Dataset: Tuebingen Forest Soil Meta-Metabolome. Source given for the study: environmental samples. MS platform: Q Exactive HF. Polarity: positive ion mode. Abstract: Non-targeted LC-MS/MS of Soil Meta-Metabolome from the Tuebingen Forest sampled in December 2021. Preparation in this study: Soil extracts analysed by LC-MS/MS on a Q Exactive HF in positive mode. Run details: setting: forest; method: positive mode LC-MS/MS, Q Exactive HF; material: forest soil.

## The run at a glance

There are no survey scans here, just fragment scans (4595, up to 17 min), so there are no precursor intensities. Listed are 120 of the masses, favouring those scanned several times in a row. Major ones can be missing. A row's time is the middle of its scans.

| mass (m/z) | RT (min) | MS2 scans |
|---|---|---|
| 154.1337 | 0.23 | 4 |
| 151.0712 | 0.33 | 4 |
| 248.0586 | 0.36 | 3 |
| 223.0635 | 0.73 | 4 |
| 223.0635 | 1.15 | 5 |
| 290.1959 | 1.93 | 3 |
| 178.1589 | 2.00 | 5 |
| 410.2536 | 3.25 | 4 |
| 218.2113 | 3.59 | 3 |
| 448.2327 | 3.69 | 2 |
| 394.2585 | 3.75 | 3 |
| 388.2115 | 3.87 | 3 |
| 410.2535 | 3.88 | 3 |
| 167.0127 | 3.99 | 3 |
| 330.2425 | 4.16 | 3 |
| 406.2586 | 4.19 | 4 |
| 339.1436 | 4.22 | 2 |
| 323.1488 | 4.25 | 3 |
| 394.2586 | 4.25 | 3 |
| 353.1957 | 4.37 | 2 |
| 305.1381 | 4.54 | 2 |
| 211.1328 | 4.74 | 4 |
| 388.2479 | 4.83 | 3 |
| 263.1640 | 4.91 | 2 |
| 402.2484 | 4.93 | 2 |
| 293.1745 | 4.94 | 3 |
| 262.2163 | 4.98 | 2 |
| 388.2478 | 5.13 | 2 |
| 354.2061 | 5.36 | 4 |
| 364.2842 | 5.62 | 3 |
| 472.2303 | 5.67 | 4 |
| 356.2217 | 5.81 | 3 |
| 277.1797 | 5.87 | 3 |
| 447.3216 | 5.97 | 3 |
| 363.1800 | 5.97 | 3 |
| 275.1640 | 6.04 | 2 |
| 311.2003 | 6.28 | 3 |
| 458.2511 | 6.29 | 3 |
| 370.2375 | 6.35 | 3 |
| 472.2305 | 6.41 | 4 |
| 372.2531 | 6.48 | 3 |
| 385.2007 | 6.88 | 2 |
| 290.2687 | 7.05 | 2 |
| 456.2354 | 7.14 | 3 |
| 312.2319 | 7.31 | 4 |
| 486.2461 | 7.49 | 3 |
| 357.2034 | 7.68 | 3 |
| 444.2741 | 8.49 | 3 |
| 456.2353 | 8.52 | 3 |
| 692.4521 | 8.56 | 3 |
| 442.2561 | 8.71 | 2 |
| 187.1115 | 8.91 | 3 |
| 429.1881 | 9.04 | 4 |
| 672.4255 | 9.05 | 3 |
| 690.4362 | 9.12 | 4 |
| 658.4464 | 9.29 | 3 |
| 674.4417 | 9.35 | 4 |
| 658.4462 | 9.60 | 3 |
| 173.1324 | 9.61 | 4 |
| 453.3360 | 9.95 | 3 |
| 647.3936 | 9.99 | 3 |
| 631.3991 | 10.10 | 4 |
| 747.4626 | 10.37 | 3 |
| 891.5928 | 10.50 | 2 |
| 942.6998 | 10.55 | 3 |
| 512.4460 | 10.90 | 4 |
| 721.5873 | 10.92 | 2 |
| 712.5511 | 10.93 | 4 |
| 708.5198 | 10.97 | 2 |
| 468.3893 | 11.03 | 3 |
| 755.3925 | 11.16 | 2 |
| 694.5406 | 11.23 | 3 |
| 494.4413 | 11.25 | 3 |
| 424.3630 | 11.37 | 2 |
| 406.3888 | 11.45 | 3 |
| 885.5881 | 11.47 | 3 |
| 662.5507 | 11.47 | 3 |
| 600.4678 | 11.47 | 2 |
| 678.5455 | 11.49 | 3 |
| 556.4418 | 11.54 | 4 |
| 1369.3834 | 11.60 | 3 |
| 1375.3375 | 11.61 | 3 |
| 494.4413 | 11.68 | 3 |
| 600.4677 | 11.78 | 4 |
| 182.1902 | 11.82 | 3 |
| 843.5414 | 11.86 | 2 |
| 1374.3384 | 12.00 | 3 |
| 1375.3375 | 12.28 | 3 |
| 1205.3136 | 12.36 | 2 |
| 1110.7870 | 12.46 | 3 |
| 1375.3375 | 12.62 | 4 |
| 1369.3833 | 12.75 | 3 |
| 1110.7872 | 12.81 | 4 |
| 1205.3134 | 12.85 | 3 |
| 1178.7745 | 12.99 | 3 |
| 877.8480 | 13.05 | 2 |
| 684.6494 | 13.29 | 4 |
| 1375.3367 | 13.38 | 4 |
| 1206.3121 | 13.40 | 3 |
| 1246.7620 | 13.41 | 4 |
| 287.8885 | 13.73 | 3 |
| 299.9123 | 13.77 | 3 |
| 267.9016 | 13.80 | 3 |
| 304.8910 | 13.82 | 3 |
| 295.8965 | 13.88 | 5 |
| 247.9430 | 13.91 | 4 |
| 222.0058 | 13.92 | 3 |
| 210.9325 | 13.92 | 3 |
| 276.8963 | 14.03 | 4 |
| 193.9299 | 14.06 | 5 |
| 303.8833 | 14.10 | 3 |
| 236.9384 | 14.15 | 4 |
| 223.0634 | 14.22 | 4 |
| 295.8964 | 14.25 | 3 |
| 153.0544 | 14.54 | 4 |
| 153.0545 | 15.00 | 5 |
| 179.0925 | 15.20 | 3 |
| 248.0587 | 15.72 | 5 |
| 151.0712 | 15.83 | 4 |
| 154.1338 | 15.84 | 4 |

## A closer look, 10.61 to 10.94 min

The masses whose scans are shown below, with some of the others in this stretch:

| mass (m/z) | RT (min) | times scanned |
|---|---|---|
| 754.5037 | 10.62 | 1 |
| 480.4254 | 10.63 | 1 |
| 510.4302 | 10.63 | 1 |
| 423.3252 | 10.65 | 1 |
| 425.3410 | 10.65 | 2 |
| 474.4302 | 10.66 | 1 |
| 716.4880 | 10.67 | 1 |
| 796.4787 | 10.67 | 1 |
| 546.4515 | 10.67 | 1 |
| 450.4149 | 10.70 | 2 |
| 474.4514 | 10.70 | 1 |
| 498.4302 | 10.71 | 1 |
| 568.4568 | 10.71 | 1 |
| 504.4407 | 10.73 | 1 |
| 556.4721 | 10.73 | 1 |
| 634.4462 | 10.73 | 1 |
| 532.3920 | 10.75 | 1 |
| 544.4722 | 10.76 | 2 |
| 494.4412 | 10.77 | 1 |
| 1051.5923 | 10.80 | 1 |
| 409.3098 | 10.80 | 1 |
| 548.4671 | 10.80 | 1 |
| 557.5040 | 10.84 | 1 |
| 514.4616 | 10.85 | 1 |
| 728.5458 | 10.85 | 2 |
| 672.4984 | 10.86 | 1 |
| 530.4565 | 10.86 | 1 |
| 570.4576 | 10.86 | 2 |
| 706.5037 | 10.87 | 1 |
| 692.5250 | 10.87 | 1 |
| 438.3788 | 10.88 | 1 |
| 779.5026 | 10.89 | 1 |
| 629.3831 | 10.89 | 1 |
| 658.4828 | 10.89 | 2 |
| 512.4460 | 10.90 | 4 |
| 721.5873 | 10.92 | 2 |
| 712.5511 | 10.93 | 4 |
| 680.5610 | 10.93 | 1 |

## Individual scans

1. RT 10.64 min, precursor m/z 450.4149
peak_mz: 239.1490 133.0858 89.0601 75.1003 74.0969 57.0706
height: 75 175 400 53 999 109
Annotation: Tentative composition C25H56NO5+.
Fragment ions: 57.0706 = C4H9+

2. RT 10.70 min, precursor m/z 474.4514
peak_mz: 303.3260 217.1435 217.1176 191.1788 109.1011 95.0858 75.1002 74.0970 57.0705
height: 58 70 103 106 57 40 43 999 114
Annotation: Tentative composition C28H60NO4+. A better scan would help confirm this.
Fragment ions: 217.1435 = C11H21O4+; 191.1788 = C14H23+; 109.1011 = C8H13+; 95.0858 = C7H11+; 57.0705 = C4H9+

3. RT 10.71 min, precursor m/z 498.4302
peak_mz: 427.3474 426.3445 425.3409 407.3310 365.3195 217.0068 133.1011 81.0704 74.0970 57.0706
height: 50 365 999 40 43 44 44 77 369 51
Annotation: The ion is C33H56NO2+. A better scan would help confirm this.
Fragment ions: 425.3409 = C29H45O2+ (loss of C4H11N); 365.3195 = C27H41+; 81.0704 = C6H9+; 74.0970 = C4H12N+; 57.0706 = C4H9+

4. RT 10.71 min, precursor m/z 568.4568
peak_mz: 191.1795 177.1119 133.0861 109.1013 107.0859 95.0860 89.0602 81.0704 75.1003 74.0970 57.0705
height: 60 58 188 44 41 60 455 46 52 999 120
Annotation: Tentative composition C33H62NO6+. This spectrum alone may not be enough to confirm it.
Fragment ions: 191.1795 = C14H23+; 109.1013 = C8H13+; 107.0859 = C8H11+; 95.0860 = C7H11+; 81.0704 = C6H9+; 57.0705 = C4H9+

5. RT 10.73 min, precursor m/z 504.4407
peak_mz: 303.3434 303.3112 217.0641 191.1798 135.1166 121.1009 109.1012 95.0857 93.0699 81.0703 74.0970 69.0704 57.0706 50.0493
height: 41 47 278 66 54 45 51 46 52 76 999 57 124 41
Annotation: Tentative composition C32H58NO3+.
Fragment ions: 191.1798 = C14H23+; 109.1012 = C8H13+; 95.0857 = C7H11+; 93.0699 = C7H9+; 81.0703 = C6H9+; 69.0704 = C5H9+; 57.0706 = C4H9+

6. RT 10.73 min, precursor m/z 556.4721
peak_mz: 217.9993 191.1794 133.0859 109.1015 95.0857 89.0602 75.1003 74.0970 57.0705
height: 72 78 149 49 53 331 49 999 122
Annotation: Low-mass fragments fit 95.0857 C7H11+, 89.0602 C4H9O2+. Often a marker: 89.0602 (polyethylene glycol unit); isomers are possible.

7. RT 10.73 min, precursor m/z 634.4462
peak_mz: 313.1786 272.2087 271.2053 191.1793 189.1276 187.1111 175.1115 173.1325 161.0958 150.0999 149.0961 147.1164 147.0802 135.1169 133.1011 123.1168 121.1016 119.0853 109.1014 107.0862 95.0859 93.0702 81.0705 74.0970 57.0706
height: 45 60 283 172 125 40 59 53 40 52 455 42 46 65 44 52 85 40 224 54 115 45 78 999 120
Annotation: The ion is C40H60NO5+. Class: Prenol lipids.
Fragment ions: 271.2053 = C19H27O+; 191.1793 = C14H23+; 189.1276 = C13H17O+; 187.1111 = C13H15O+; 175.1115 = C12H15O+; 161.0958 = C11H13O+; 149.0961 = C10H13O+; 147.0802 = C10H11O+; 123.1168 = C9H15+; 119.0853 = C9H11+; 109.1014 = C8H13+; 107.0862 = C8H11+; 95.0859 = C7H11+; 93.0702 = C7H9+; 81.0705 = C6H9+; 57.0706 = C4H9+

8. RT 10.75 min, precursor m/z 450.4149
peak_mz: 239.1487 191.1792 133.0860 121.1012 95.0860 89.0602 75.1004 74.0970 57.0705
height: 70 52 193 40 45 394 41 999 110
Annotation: Tentative composition C25H56NO5+.
Fragment ions: 191.1792 = C14H23+; 95.0860 = C7H11+; 57.0705 = C4H9+

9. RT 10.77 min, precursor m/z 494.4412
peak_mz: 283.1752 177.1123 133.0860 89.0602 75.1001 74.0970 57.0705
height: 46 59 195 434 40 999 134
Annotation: Tentative composition C27H60NO6+.
Fragment ions: 57.0705 = C4H9+

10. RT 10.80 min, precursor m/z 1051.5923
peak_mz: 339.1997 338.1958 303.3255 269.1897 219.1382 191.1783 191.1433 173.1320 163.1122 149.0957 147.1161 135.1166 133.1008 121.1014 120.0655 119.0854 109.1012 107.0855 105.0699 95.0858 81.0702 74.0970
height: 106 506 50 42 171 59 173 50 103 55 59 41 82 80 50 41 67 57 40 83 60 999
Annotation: Low-mass fragments fit 163.1122 C11H15O+, 149.0957 C10H13O+, 120.0655 C4H10NO3+, 109.1012 C8H13+, 107.0855 C8H11+, 95.0858 C7H11+, 81.0702 C6H9+.

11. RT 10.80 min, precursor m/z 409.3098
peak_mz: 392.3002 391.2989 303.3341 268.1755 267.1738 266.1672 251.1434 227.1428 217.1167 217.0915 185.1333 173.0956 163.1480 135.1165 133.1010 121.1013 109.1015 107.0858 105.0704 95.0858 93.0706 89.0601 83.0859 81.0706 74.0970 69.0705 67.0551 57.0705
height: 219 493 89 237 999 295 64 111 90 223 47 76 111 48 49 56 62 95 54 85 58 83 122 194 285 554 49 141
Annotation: The ion is C28H41O2+. Class: Steroids and steroid derivatives.
Fragment ions: 391.2989 = C28H39O+ (loss of H2O); 267.1738 = C19H23O+; 266.1672 = C19H22O+•; 251.1434 = C18H19O+; 227.1428 = C16H19O+; 185.1333 = C14H17+; 173.0956 = C12H13O+; 163.1480 = C12H19+; 109.1015 = C8H13+; 107.0858 = C8H11+; 105.0704 = C8H9+; 95.0858 = C7H11+; 93.0706 = C7H9+; 83.0859 = C6H11+; 81.0706 = C6H9+; 69.0705 = C5H9+; 67.0551 = C5H7+; 57.0705 = C4H9+
Candidates for C28H40O2 [M+H]+, with the chance of each: CC(C)C(C)C=CC(C)C1CCC2=C3C=CC4=CC(=O)CCC4(C)C3(O)CCC21C: 0.10; CC(C)C(C)C=CC(C)C1CC(O)C2C3=C(CCC12C)C1(C)CCC=CC1=CC3=O (in silico): 0.04; CC(C)C(C)C=CC(C)C1CCC2(O)C3=CC=C4CC(=O)CCC4(C)C3=CCC12C (in silico): 0.03; not listed: 0.83

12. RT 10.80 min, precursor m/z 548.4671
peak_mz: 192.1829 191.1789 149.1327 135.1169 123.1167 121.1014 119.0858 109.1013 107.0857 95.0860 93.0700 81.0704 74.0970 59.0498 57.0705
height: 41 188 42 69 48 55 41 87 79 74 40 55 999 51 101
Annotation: Tentative composition C34H62NO4+.
Fragment ions: 191.1789 = C14H23+; 149.1327 = C11H17+; 123.1167 = C9H15+; 119.0858 = C9H11+; 109.1013 = C8H13+; 107.0857 = C8H11+; 95.0860 = C7H11+; 93.0700 = C7H9+; 81.0704 = C6H9+; 59.0498 = C3H7O+; 57.0705 = C4H9+

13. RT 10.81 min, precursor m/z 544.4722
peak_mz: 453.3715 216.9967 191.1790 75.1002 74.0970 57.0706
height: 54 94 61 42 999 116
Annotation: The ion is C35H62NO3+.
Fragment ions: 191.1790 = C14H23+; 74.0970 = C4H12N+; 57.0706 = C4H9+

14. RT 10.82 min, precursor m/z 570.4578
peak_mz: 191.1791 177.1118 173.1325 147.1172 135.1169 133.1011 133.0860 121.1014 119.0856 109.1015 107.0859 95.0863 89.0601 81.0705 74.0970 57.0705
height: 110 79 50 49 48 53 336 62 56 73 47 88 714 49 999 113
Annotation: Tentative composition C29H64NO9+. Class: Organooxygen compounds.
Fragment ions: 191.1791 = C14H23+; 177.1118 = C8H17O4+; 119.0856 = C9H11+; 109.1015 = C8H13+; 107.0859 = C8H11+; 95.0863 = C7H11+; 89.0601 = C4H9O2+; 81.0705 = C6H9+; 57.0705 = C4H9+

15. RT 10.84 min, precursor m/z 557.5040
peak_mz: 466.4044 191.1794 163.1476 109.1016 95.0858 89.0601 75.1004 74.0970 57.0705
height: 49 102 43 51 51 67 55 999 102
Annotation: Low-mass fragments fit 109.1016 C8H13+, 95.0858 C7H11+, 89.0601 C4H9O2+.

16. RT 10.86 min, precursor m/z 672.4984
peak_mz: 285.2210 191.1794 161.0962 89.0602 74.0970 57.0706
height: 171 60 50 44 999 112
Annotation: Tentative composition C44H66NO4+. Another ion of the same compound would help confirm this.
Fragment ions: 285.2210 = C20H29O+; 191.1794 = C14H23+; 161.0962 = C11H13O+; 74.0970 = C4H12N+; 57.0706 = C4H9+

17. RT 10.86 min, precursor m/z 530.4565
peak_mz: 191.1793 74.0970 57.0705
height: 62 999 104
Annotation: The ion is C34H60NO3+.
Fragment ions: 191.1793 = C14H23+; 57.0705 = C4H9+

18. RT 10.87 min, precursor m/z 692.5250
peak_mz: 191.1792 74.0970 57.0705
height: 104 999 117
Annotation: Tentative composition C44H70NO5+.
Fragment ions: 191.1792 = C14H23+; 57.0705 = C4H9+

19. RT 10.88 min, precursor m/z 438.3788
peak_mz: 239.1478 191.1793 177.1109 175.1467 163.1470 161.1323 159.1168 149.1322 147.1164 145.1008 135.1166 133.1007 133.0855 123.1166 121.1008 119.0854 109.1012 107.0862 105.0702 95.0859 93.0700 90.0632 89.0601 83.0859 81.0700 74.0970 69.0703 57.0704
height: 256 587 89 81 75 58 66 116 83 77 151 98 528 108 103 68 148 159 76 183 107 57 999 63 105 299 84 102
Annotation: Tentative composition C23H52NO6+.
Fragment ions: 191.1793 = C14H23+; 161.1323 = C12H17+; 149.1322 = C11H17+; 123.1166 = C9H15+; 119.0854 = C9H11+; 109.1012 = C8H13+; 107.0862 = C8H11+; 105.0702 = C8H9+; 95.0859 = C7H11+; 93.0700 = C7H9+; 83.0859 = C6H11+; 81.0700 = C6H9+; 69.0703 = C5H9+; 57.0704 = C4H9+

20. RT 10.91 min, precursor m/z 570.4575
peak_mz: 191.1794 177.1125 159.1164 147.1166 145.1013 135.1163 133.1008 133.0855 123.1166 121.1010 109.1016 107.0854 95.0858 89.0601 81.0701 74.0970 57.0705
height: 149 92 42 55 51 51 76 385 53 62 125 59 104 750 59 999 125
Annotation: Tentative composition C29H64NO9+. Class: Organooxygen compounds. A better scan would help confirm this.
Fragment ions: 191.1794 = C14H23+; 177.1125 = C8H17O4+; 123.1166 = C9H15+; 109.1016 = C8H13+; 107.0854 = C8H11+; 95.0858 = C7H11+; 89.0601 = C4H9O2+; 81.0701 = C6H9+; 57.0705 = C4H9+

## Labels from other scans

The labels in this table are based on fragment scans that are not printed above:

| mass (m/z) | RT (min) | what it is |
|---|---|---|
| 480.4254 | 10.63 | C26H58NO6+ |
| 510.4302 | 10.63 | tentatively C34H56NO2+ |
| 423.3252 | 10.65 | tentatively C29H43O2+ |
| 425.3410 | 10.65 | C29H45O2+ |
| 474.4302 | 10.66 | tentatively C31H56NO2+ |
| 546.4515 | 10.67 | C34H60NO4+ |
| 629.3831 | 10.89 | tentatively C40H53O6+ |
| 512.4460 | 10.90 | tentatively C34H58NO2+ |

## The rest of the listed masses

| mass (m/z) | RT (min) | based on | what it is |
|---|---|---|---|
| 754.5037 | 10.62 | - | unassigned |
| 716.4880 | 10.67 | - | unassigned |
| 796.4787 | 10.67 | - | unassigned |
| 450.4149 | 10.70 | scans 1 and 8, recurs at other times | tentatively C25H56NO5+ (perhaps background, or a peak's tail) |
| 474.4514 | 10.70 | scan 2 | tentatively C28H60NO4+ |
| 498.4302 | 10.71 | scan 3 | probably C33H56NO2+ |
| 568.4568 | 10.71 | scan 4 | tentatively C33H62NO6+ |
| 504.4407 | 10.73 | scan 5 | tentatively C32H58NO3+ |
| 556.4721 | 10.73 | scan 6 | unassigned |
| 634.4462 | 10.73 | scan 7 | C40H60NO5+ |
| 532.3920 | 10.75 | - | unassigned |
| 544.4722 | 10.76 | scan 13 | C35H62NO3+ |
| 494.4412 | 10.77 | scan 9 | tentatively C27H60NO6+ |
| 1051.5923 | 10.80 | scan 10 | unassigned |
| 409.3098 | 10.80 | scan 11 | C28H41O2+ |
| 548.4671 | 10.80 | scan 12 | tentatively C34H62NO4+ |
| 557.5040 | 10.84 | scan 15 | unassigned |
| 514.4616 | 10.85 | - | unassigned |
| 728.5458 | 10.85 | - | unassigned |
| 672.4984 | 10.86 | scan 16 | tentatively C44H66NO4+ |
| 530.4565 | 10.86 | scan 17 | C34H60NO3+ |
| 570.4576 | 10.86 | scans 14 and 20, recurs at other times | tentatively C29H64NO9+ (perhaps background, or a peak's tail) |
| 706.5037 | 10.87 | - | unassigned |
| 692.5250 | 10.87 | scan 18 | tentatively C44H70NO5+ |
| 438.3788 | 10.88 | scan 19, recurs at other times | tentatively C23H52NO6+ (perhaps background, or a peak's tail) |
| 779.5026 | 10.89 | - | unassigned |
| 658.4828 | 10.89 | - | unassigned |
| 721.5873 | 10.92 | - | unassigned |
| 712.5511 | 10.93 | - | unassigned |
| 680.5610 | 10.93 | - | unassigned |